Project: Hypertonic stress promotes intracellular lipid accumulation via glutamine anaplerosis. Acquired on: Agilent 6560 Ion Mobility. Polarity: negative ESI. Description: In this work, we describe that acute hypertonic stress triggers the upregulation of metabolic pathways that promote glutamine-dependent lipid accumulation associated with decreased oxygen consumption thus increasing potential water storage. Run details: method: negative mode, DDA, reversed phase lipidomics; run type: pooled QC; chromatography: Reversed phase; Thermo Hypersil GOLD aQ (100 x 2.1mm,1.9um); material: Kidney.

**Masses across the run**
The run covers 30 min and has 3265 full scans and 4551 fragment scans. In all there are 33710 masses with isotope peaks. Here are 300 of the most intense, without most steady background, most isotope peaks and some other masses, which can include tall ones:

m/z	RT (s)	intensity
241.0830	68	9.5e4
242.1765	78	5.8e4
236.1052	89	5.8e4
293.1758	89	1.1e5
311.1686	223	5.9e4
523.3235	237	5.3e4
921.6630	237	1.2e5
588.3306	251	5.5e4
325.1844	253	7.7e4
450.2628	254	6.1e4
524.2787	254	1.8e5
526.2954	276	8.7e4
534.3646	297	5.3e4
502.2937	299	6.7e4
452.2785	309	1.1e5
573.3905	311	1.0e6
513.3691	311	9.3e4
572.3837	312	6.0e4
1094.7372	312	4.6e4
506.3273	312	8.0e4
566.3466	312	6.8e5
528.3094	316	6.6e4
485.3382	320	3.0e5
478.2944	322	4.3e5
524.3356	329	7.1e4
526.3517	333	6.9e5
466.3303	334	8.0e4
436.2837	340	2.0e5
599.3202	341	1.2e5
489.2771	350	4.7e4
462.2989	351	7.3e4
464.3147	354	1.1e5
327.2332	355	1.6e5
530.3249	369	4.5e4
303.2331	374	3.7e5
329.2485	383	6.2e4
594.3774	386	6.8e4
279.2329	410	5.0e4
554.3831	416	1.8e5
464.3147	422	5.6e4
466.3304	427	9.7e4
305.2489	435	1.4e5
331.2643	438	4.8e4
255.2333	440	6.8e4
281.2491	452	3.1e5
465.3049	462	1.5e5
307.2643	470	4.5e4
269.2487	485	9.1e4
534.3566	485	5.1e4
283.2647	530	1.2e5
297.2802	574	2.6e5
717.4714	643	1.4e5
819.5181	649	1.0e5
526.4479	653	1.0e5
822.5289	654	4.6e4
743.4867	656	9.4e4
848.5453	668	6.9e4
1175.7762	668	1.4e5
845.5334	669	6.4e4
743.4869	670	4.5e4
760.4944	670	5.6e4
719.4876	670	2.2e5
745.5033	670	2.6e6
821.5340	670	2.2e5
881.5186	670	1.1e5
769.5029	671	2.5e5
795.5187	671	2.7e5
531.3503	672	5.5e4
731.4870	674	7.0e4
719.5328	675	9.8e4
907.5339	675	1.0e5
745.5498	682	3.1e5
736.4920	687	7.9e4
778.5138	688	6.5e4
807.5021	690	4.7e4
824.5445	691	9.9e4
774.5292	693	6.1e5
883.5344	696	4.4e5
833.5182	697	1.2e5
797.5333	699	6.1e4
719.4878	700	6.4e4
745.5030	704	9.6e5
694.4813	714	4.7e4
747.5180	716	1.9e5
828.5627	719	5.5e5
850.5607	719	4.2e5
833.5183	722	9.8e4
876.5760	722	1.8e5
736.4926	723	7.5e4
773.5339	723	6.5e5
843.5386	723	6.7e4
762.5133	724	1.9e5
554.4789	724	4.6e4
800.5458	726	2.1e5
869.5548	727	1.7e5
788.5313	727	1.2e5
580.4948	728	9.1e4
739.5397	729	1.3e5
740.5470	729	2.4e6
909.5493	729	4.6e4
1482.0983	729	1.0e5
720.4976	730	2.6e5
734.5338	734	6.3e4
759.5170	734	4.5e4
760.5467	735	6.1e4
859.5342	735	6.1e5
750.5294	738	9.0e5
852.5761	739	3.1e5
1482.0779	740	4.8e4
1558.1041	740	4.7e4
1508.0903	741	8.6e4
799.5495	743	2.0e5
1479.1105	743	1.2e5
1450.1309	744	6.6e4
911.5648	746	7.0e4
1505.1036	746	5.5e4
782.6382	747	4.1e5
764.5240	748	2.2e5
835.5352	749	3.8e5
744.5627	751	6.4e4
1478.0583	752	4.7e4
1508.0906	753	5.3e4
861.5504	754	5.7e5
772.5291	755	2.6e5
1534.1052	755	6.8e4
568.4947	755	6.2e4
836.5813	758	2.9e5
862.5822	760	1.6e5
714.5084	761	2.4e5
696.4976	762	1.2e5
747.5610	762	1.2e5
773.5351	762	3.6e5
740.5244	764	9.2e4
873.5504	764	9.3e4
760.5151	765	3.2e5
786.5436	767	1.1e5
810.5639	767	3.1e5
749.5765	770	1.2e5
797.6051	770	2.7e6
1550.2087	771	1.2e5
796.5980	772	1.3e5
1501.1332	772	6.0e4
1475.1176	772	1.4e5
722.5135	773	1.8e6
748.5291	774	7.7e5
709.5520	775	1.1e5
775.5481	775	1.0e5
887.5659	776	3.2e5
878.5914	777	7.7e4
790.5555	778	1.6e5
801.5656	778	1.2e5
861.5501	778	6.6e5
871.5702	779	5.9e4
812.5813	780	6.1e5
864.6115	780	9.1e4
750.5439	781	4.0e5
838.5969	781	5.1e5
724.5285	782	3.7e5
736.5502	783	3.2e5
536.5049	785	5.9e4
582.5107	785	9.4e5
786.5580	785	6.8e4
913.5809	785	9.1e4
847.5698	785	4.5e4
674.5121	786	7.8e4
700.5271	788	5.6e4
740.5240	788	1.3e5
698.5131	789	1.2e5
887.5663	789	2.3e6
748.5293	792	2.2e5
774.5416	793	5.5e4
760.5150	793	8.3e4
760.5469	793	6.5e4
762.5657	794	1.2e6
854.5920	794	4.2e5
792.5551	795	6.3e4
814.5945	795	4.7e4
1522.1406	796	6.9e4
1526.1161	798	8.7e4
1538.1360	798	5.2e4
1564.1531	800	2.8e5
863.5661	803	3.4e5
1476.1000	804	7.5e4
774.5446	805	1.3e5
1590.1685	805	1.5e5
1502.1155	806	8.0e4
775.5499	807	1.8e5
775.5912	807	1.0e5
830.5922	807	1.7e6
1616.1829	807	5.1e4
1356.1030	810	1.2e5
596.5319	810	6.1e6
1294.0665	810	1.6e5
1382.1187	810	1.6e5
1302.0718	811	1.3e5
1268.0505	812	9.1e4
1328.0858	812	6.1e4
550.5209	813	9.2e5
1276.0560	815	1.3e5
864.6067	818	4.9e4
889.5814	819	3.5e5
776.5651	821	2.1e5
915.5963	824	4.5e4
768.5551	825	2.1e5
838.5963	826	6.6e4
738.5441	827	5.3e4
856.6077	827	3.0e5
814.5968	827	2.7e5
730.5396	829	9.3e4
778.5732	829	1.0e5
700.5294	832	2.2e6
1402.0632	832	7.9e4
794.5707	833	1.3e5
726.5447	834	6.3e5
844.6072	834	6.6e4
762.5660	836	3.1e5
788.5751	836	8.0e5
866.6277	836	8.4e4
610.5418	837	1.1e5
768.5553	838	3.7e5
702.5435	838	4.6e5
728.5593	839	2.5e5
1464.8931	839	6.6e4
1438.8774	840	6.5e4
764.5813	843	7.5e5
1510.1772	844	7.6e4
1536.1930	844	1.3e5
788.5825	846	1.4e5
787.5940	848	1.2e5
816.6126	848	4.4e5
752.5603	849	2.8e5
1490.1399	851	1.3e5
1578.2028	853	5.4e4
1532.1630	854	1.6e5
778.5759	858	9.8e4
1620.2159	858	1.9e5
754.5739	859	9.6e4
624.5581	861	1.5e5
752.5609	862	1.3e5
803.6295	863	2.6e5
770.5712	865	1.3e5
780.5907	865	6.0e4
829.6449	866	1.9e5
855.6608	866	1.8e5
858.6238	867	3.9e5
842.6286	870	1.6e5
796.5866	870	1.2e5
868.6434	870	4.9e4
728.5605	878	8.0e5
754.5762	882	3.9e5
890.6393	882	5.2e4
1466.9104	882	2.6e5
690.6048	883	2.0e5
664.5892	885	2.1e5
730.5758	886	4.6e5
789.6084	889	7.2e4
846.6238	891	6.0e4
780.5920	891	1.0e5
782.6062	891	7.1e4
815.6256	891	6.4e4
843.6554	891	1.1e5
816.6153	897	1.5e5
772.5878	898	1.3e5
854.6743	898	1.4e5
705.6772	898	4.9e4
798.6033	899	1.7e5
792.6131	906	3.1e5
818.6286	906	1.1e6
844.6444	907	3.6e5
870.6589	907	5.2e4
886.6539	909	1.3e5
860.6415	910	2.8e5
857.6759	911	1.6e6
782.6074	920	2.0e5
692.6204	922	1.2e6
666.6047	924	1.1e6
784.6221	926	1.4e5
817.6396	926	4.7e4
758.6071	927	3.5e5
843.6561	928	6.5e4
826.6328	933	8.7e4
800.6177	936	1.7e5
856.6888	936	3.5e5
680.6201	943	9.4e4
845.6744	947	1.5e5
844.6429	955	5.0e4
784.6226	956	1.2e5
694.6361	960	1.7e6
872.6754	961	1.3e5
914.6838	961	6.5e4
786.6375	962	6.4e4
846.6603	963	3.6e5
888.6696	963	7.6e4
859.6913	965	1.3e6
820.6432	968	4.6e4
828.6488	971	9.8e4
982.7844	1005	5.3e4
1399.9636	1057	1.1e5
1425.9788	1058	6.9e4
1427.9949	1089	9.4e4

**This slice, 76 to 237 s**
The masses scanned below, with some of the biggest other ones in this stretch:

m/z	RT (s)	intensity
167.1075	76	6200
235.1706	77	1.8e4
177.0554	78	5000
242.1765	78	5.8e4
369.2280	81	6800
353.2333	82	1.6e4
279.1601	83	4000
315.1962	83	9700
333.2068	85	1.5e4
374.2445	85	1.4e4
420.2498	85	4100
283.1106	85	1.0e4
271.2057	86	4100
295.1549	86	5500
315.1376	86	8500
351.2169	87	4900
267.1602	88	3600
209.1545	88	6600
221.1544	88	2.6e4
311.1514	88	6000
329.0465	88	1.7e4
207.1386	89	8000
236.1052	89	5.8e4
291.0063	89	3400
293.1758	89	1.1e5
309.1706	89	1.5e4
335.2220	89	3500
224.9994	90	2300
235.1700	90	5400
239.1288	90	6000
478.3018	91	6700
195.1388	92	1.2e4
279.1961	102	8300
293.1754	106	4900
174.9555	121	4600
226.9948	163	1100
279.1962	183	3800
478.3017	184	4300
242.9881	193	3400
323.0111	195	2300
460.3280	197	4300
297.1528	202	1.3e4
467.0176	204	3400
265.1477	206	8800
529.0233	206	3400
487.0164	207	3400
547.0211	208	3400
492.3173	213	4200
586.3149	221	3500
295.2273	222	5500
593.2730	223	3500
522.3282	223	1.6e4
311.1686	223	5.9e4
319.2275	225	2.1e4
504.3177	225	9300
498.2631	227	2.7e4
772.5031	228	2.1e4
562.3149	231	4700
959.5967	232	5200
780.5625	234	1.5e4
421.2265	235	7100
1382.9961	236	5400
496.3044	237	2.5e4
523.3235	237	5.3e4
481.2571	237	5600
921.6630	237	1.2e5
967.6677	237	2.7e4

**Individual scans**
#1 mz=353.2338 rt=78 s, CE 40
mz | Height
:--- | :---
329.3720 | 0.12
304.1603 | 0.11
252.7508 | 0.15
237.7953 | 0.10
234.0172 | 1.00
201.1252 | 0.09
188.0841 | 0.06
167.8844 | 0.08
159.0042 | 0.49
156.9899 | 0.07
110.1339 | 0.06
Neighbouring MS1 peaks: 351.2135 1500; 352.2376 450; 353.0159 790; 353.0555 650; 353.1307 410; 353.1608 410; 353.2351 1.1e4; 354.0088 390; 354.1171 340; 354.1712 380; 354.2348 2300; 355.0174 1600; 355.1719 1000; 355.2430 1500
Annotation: Ion formula probably C20H33O5-. This scan alone may not settle the call. Much of the strong signal is not assigned to this ion.

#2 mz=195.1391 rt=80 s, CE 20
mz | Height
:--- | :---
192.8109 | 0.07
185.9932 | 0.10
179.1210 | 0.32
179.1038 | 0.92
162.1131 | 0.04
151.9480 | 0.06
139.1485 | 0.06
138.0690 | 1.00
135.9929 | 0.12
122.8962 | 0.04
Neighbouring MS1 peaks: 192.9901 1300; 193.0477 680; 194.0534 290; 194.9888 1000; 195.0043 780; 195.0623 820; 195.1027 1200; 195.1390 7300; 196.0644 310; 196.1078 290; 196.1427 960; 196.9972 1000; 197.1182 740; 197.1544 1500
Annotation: Composition C12H19O2-; not identified further. Much of the strong signal is not assigned to this ion.

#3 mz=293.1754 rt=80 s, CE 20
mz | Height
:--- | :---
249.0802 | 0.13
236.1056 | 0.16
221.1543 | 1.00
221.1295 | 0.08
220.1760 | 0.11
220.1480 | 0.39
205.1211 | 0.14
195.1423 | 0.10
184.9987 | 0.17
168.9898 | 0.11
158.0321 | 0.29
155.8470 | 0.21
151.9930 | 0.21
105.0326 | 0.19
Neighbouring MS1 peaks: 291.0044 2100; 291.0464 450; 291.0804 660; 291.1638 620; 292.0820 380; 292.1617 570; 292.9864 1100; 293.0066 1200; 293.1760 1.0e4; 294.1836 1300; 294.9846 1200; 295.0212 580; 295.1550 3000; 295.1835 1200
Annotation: Likely formula C17H26O4 ([M-H]-, ion C17H25O4-). Much of the strong signal is not assigned to this ion.

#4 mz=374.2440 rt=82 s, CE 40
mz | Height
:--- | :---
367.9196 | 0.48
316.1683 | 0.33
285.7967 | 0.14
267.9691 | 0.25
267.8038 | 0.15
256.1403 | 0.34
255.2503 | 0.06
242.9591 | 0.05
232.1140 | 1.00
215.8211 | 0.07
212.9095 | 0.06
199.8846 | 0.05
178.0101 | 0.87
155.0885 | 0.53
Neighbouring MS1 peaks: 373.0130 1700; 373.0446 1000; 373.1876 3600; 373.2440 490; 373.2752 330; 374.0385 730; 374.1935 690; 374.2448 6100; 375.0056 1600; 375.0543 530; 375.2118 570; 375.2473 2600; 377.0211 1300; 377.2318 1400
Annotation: Ion formula probably C21H32N3O3-. This ion alone may not settle the call. Much of the strong signal is not assigned to this ion.

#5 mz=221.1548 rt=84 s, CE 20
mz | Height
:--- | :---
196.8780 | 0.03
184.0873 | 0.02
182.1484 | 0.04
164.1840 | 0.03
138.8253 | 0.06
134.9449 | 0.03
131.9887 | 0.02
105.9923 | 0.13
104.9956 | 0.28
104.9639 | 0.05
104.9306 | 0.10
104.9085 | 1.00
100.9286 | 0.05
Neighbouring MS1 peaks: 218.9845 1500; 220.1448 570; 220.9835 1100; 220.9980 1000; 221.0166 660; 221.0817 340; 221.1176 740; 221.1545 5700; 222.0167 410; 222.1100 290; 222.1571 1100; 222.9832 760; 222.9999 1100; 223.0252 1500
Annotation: Comes out with scan 3, whose fragments include this mass, so it may be a piece formed before the scan. Going by this scan only: Composition C14H21O2-; not identified further. Possibly formed in the source. Much of the strong signal is not assigned to this ion.

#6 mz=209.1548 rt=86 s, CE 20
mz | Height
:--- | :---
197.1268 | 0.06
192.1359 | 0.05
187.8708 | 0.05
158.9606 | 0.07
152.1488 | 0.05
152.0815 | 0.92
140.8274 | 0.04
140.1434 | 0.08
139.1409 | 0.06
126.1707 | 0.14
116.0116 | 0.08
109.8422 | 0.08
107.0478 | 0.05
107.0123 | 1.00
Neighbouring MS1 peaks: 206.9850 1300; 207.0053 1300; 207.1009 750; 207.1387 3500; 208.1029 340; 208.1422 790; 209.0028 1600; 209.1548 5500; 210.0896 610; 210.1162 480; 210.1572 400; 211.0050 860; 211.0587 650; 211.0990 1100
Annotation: Ion formula probably C13H21O2-. Much of the strong signal is not assigned to this ion.

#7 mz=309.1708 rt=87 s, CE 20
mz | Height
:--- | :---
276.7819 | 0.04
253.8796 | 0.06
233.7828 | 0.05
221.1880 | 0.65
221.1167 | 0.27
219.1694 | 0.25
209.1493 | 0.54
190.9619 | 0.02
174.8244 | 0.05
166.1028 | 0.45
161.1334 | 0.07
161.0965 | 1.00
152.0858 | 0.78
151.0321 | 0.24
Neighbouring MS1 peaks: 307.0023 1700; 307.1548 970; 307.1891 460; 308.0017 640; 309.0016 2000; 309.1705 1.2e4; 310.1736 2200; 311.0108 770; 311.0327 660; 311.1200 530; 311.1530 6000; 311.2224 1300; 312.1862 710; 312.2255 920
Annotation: Composition C17H25O5-; not identified further. Much of the strong signal is not assigned to this ion.

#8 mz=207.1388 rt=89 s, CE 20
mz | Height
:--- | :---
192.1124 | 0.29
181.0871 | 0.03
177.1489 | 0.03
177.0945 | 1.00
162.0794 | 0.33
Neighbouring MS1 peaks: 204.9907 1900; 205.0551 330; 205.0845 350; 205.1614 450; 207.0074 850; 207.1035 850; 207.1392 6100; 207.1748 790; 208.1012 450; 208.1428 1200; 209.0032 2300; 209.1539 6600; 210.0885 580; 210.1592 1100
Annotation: Ion formula probably C13H19O2-. Much of the strong signal is not assigned to this ion.

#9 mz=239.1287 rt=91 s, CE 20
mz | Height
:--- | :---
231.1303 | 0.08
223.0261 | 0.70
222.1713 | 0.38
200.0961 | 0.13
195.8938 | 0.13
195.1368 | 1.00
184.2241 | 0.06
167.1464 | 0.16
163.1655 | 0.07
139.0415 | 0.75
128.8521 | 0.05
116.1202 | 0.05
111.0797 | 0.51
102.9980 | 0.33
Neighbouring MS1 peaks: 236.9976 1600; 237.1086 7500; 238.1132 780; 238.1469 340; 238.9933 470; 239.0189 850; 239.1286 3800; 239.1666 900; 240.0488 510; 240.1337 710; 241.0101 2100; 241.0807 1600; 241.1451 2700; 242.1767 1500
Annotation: Ion formula probably C13H19O4-. Much of the strong signal is not assigned to this ion.

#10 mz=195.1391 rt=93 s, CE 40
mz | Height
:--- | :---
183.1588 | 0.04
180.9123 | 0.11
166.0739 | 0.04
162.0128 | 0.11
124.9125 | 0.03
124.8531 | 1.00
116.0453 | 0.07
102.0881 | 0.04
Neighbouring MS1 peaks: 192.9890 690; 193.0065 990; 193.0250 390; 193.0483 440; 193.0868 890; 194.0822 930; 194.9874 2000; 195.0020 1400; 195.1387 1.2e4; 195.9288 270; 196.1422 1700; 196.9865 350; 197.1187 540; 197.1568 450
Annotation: Ion formula probably C12H19O2-. Much of the strong signal is not assigned to this ion.

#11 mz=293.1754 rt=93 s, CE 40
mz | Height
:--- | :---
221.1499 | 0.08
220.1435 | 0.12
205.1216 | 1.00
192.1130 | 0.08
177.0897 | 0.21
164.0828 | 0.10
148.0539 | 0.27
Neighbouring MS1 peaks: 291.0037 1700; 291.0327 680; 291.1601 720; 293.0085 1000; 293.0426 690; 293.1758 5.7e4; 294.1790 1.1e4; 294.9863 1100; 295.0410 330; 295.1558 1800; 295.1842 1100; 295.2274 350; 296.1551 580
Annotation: Composition C17H25O4-; not identified further.

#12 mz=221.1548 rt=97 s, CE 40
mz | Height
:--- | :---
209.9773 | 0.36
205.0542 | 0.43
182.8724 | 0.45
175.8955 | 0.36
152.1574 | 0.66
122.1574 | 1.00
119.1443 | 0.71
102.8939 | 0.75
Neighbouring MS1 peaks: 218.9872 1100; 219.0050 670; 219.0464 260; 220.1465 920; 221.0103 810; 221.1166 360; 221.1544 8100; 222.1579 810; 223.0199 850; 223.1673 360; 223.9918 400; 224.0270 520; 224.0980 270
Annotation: This mass peaks at the same time as that of scan 3, whose fragments include this mass, so it may be a piece formed before the scan. Going by this scan only: Ion formula probably C14H21O2-. Much of the strong signal is not assigned to this ion.

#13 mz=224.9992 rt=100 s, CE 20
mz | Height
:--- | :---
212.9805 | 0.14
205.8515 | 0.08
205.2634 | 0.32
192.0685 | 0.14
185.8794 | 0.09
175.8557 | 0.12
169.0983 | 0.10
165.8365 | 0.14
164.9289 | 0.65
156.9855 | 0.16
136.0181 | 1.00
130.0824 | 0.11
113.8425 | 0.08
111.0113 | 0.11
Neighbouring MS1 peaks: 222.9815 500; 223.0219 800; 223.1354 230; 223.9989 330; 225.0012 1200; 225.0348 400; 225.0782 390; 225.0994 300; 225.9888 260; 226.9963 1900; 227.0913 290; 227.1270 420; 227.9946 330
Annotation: Formula: undetermined. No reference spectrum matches.

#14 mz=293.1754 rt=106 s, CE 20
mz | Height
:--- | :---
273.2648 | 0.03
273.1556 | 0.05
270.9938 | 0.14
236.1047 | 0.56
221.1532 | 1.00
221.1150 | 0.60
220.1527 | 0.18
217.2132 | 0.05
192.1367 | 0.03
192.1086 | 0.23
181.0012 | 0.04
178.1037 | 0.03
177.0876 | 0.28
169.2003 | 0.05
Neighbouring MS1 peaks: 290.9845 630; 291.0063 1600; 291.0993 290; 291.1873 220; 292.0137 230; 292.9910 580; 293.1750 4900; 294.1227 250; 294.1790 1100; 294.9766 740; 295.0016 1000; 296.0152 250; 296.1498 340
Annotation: Likely formula C17H26O4 ([M-H]-, ion C17H25O4-). (p = 0.78). Likely class: Prenol lipids.
Annotated peaks:
221.1532 = C14H21O2-
236.1047 = C13H16O4-•

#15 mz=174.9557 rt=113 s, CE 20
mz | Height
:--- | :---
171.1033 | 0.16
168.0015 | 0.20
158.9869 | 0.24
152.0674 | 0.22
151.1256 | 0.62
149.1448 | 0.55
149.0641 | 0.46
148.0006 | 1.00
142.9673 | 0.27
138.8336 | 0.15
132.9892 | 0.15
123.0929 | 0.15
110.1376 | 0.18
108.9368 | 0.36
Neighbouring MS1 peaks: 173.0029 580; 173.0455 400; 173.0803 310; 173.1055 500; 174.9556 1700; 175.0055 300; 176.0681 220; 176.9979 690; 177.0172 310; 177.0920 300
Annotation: Formula: undetermined. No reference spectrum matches.

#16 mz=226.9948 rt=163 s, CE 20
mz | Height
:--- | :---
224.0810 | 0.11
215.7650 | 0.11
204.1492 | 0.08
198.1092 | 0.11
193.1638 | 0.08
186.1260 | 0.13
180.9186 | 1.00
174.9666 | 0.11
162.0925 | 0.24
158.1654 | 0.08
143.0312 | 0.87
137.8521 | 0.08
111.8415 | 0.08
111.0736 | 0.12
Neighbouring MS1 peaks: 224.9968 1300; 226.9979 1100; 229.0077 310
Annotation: Ion formula probably C7H3N2O7-. Much of the strong signal is not assigned to this ion.

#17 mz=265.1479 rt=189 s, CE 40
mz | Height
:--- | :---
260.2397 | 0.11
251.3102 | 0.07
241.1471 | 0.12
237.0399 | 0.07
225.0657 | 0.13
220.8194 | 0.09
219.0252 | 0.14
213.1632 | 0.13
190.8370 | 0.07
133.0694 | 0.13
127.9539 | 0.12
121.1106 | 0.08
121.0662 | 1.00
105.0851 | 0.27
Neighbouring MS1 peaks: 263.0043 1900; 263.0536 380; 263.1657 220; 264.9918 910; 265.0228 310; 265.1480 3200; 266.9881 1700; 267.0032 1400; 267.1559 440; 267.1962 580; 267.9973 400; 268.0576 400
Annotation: Ion formula probably C12H25O4S-. (p = 0.62).
Annotated peaks:
121.0662 = C8H9O-
133.0694 = C6H13OS-

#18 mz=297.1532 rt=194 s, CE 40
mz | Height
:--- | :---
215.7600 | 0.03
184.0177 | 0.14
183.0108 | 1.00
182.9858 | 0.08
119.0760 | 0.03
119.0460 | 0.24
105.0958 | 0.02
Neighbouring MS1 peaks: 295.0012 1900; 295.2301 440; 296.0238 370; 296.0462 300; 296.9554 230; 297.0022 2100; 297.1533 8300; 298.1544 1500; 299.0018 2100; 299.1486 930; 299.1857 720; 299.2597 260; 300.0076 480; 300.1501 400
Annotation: Ion formula probably C16H25O3S-. The call may need more than this one scan. (p = 0.82).
Annotated peaks:
183.0108 = C8H7O3S-

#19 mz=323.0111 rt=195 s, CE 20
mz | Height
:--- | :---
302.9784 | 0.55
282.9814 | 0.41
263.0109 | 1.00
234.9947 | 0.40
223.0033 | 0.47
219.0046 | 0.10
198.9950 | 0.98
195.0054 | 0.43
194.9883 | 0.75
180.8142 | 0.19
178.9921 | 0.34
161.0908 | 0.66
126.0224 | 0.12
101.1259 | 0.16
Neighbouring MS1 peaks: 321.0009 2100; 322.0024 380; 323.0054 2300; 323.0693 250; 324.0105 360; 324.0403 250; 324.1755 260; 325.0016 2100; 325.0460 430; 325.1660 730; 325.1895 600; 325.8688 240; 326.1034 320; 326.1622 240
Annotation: Candidate ion formulas, none certain: C10H12ClN2O6S-, score 0.16. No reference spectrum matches.

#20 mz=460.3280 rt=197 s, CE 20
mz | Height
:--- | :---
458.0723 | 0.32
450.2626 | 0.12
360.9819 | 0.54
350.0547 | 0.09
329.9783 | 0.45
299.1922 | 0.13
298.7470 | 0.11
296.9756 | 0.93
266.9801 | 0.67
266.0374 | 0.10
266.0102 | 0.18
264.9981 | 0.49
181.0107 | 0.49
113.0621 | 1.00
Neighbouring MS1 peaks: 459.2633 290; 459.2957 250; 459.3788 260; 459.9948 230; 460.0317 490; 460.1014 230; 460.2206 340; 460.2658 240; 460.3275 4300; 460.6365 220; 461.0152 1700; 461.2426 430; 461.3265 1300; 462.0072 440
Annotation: Ion formula probably C24H46NO7-. Much of the strong signal is not assigned to this ion.

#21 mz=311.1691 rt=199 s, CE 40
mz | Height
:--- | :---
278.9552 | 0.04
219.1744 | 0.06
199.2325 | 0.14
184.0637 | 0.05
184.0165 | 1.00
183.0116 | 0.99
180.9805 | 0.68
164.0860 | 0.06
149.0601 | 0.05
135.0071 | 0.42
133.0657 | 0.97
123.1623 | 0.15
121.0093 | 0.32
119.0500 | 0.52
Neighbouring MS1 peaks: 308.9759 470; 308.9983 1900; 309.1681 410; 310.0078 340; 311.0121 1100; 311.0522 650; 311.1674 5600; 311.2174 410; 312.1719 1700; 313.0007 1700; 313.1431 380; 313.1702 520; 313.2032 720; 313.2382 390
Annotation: Ion formula probably C17H27O3S-. Much of the strong signal is not assigned to this ion.

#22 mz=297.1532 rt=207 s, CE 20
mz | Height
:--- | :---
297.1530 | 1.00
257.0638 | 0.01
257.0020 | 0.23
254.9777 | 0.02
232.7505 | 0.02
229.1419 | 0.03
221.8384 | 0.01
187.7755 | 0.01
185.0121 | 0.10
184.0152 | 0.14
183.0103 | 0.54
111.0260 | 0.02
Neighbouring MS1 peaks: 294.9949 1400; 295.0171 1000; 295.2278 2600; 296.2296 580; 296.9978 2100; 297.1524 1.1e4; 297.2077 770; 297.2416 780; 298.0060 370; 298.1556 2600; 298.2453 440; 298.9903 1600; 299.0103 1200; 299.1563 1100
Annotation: Composition C16H25O3S-; not identified further. This scan alone may not settle the call. Much of the strong signal is not assigned to this ion.

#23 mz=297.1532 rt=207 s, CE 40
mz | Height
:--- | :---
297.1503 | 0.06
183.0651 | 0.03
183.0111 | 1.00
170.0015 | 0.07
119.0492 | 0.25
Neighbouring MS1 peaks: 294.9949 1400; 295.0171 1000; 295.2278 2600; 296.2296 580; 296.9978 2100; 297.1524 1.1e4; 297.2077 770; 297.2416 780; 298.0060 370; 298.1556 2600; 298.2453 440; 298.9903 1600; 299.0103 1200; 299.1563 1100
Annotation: [M-H]- of C16H26O3S; a weak lead is 4-decan-3-ylbenzenesulfonic acid, CCCCCCCC(CC)c1ccc(S(=O)(=O)O)cc1 or something close to it. (p = 0.50). Likely class: Benzene and substituted derivatives.
Annotated peaks:
119.0492 = C8H7O-
183.0111 = C8H7O3S-
297.1503 = precursor
Ranked candidates for C16H26O3S [M-H]-:
4-decan-3-ylbenzenesulfonic acid, CCCCCCCC(CC)c1ccc(S(=O)(=O)O)cc1 (26%)
4-decan-5-ylbenzenesulfonic acid, CCCCCC(CCCC)c1ccc(S(=O)(=O)O)cc1 (13%)
C10-LAS, CCCCCCC(CCC)c1ccc(S(=O)(=O)O)cc1 (10%)
4-decan-2-ylbenzenesulfonic acid, CCCCCCCCC(C)c1ccc(S(=O)(=O)O)cc1 (9%)
something else (42%)

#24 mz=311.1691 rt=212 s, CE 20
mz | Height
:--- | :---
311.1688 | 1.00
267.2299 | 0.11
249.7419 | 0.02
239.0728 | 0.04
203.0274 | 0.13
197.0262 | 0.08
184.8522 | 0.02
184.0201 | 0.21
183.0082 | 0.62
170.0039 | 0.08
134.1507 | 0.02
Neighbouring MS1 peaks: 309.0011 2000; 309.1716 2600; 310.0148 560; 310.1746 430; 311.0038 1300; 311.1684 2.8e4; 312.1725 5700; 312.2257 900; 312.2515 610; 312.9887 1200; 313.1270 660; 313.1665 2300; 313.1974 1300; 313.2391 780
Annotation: Ion formula probably C17H27O3S-. The call may need more than this one scan.

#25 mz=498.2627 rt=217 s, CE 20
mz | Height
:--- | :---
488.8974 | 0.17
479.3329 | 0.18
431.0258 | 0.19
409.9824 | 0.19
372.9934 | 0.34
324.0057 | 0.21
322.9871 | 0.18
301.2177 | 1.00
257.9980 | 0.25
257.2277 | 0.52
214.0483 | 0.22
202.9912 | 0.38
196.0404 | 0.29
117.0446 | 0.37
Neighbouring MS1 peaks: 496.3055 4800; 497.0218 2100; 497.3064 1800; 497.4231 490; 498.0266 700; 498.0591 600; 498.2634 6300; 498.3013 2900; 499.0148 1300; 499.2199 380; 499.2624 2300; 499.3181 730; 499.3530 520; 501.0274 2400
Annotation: lysophosphatidylethanolamine; LPE 20:5; C25H42NO7P; [M-H]-.
Annotated peaks:
214.0483 = C5H13NO6P-

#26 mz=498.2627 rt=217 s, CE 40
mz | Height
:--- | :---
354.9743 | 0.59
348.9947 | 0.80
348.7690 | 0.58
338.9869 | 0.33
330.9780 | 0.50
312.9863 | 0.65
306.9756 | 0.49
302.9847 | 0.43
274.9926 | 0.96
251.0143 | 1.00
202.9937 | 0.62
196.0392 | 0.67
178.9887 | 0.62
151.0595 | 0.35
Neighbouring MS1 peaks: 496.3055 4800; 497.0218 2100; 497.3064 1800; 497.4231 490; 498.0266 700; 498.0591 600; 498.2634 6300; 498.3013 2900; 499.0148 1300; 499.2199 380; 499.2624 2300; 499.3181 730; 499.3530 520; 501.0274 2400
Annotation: Ion formula probably C25H41NO7P-. This scan alone may not settle the call. Much of the strong signal is not assigned to this ion.

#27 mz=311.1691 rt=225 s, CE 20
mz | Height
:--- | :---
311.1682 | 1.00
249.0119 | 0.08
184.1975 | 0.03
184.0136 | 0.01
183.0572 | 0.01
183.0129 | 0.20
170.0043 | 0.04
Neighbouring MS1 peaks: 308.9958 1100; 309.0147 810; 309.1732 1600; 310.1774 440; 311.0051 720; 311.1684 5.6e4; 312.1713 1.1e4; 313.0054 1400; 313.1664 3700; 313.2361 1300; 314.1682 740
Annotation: Composition C17H27O3S-; not identified further. This scan alone may not settle the call.

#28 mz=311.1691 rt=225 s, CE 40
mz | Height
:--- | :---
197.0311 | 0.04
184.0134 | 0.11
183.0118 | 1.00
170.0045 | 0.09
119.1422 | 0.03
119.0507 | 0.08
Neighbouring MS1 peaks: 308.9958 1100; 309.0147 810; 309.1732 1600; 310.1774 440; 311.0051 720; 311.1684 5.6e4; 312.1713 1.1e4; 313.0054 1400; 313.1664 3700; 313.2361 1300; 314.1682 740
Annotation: Likely formula C17H28O3S ([M-H]-, ion C17H27O3S-). (p = 0.98). Likely class: Benzene and substituted derivatives.
Annotated peaks:
119.0507 = C8H7O-
183.0118 = C8H7O3S-
Ranked candidates for C17H28O3S [M-H]-:
4-undecan-3-ylbenzenesulfonic acid, CCCCCCCCC(CC)c1ccc(S(=O)(=O)O)cc1 (10%)
C11-LAS, CCCCCCC(CCCC)c1ccc(S(=O)(=O)O)cc1 (7%)
4-undecan-4-ylbenzenesulfonic acid, CCCCCCCC(CCC)c1ccc(S(=O)(=O)O)cc1 (in silico) (4%)
something else (79%)

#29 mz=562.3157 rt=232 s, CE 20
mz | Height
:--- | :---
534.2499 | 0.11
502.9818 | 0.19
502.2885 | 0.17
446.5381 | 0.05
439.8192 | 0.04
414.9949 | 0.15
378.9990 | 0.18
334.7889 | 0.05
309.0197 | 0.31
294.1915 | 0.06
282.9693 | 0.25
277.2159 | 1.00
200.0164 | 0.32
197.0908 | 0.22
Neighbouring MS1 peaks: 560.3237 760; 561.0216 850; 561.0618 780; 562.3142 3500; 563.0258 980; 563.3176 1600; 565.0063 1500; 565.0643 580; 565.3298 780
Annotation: A weak lead: LPC 18:3, C26H48NO7P, [M+HCOO]-.

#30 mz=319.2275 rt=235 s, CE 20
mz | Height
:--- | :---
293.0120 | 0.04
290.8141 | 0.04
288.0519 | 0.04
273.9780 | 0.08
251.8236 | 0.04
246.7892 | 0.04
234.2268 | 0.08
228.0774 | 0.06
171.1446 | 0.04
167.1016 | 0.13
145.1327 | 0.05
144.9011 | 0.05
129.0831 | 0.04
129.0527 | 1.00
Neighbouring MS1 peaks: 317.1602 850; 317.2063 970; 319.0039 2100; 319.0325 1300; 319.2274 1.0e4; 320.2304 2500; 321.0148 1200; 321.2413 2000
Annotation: Ion formula probably C20H31O3-. Much of the strong signal is not assigned to this ion.

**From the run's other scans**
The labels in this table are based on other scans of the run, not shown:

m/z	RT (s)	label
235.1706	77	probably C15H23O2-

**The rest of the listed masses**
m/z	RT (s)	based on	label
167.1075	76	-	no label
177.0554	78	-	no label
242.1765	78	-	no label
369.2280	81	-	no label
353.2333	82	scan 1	tentatively C20H33O5- (the spectrum may be mixed)
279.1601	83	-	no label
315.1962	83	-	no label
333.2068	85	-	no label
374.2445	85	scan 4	tentatively C21H32N3O3- (the spectrum may be mixed)
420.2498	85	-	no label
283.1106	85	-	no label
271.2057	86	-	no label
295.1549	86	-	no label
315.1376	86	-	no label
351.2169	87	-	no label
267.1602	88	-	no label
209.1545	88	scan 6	tentatively C13H21O2- (the spectrum may be mixed)
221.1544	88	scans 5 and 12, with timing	C14H21O2-, probably an in-source fragment of the molecule that gives 293.1758 (C17H26O4)
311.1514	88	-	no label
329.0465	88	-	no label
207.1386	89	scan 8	tentatively C13H19O2- (the spectrum may be mixed)
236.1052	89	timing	probably an in-source fragment of the molecule that gives 293.1758 (C17H26O4)
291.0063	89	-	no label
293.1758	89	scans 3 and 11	probably C17H26O4 [M-H]- (the spectrum may be mixed)
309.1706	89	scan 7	probably C17H25O5- (the spectrum may be mixed)
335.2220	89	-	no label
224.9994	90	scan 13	no label
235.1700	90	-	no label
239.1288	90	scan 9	tentatively C13H19O4- (the spectrum may be mixed)
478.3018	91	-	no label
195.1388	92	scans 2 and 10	probably C12H19O2- (the spectrum may be mixed)
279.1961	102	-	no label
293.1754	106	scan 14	probably C17H26O4 [M-H]-
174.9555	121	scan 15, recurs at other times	no label (perhaps background, or a peak's tail)
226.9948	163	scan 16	tentatively C7H3N2O7- (the spectrum may be mixed)
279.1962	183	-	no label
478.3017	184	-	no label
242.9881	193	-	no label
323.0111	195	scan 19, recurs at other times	no label (perhaps background, or a peak's tail)
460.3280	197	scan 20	tentatively C24H46NO7- (the spectrum may be mixed)
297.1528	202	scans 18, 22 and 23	tentatively 4-decan-3-ylbenzenesulfonic acid or an isomer, C16H26O3S [M-H]-, usually a lab contaminant
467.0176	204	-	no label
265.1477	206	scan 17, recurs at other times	tentatively C12H25O4S- (perhaps background, or a peak's tail)
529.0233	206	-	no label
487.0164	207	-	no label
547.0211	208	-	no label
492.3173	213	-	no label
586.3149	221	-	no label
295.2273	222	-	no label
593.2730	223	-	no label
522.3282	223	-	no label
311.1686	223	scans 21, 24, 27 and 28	probably C17H28O3S [M-H]-
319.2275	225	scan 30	tentatively C20H31O3- (the spectrum may be mixed)
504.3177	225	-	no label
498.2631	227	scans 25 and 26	LPE 20:5, C25H42NO7P [M-H]-
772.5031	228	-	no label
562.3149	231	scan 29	tentatively LPC 18:3, C26H48NO7P [M+HCOO]-
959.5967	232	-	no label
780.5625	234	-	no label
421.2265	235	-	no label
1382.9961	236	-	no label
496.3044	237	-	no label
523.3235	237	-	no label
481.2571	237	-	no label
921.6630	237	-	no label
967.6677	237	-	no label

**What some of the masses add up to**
- At 89 s, 3 masses probably come from one molecule, C17H26O4: 293.1758 [M-H]-, 221.1544 fragment and 236.1052 fragment.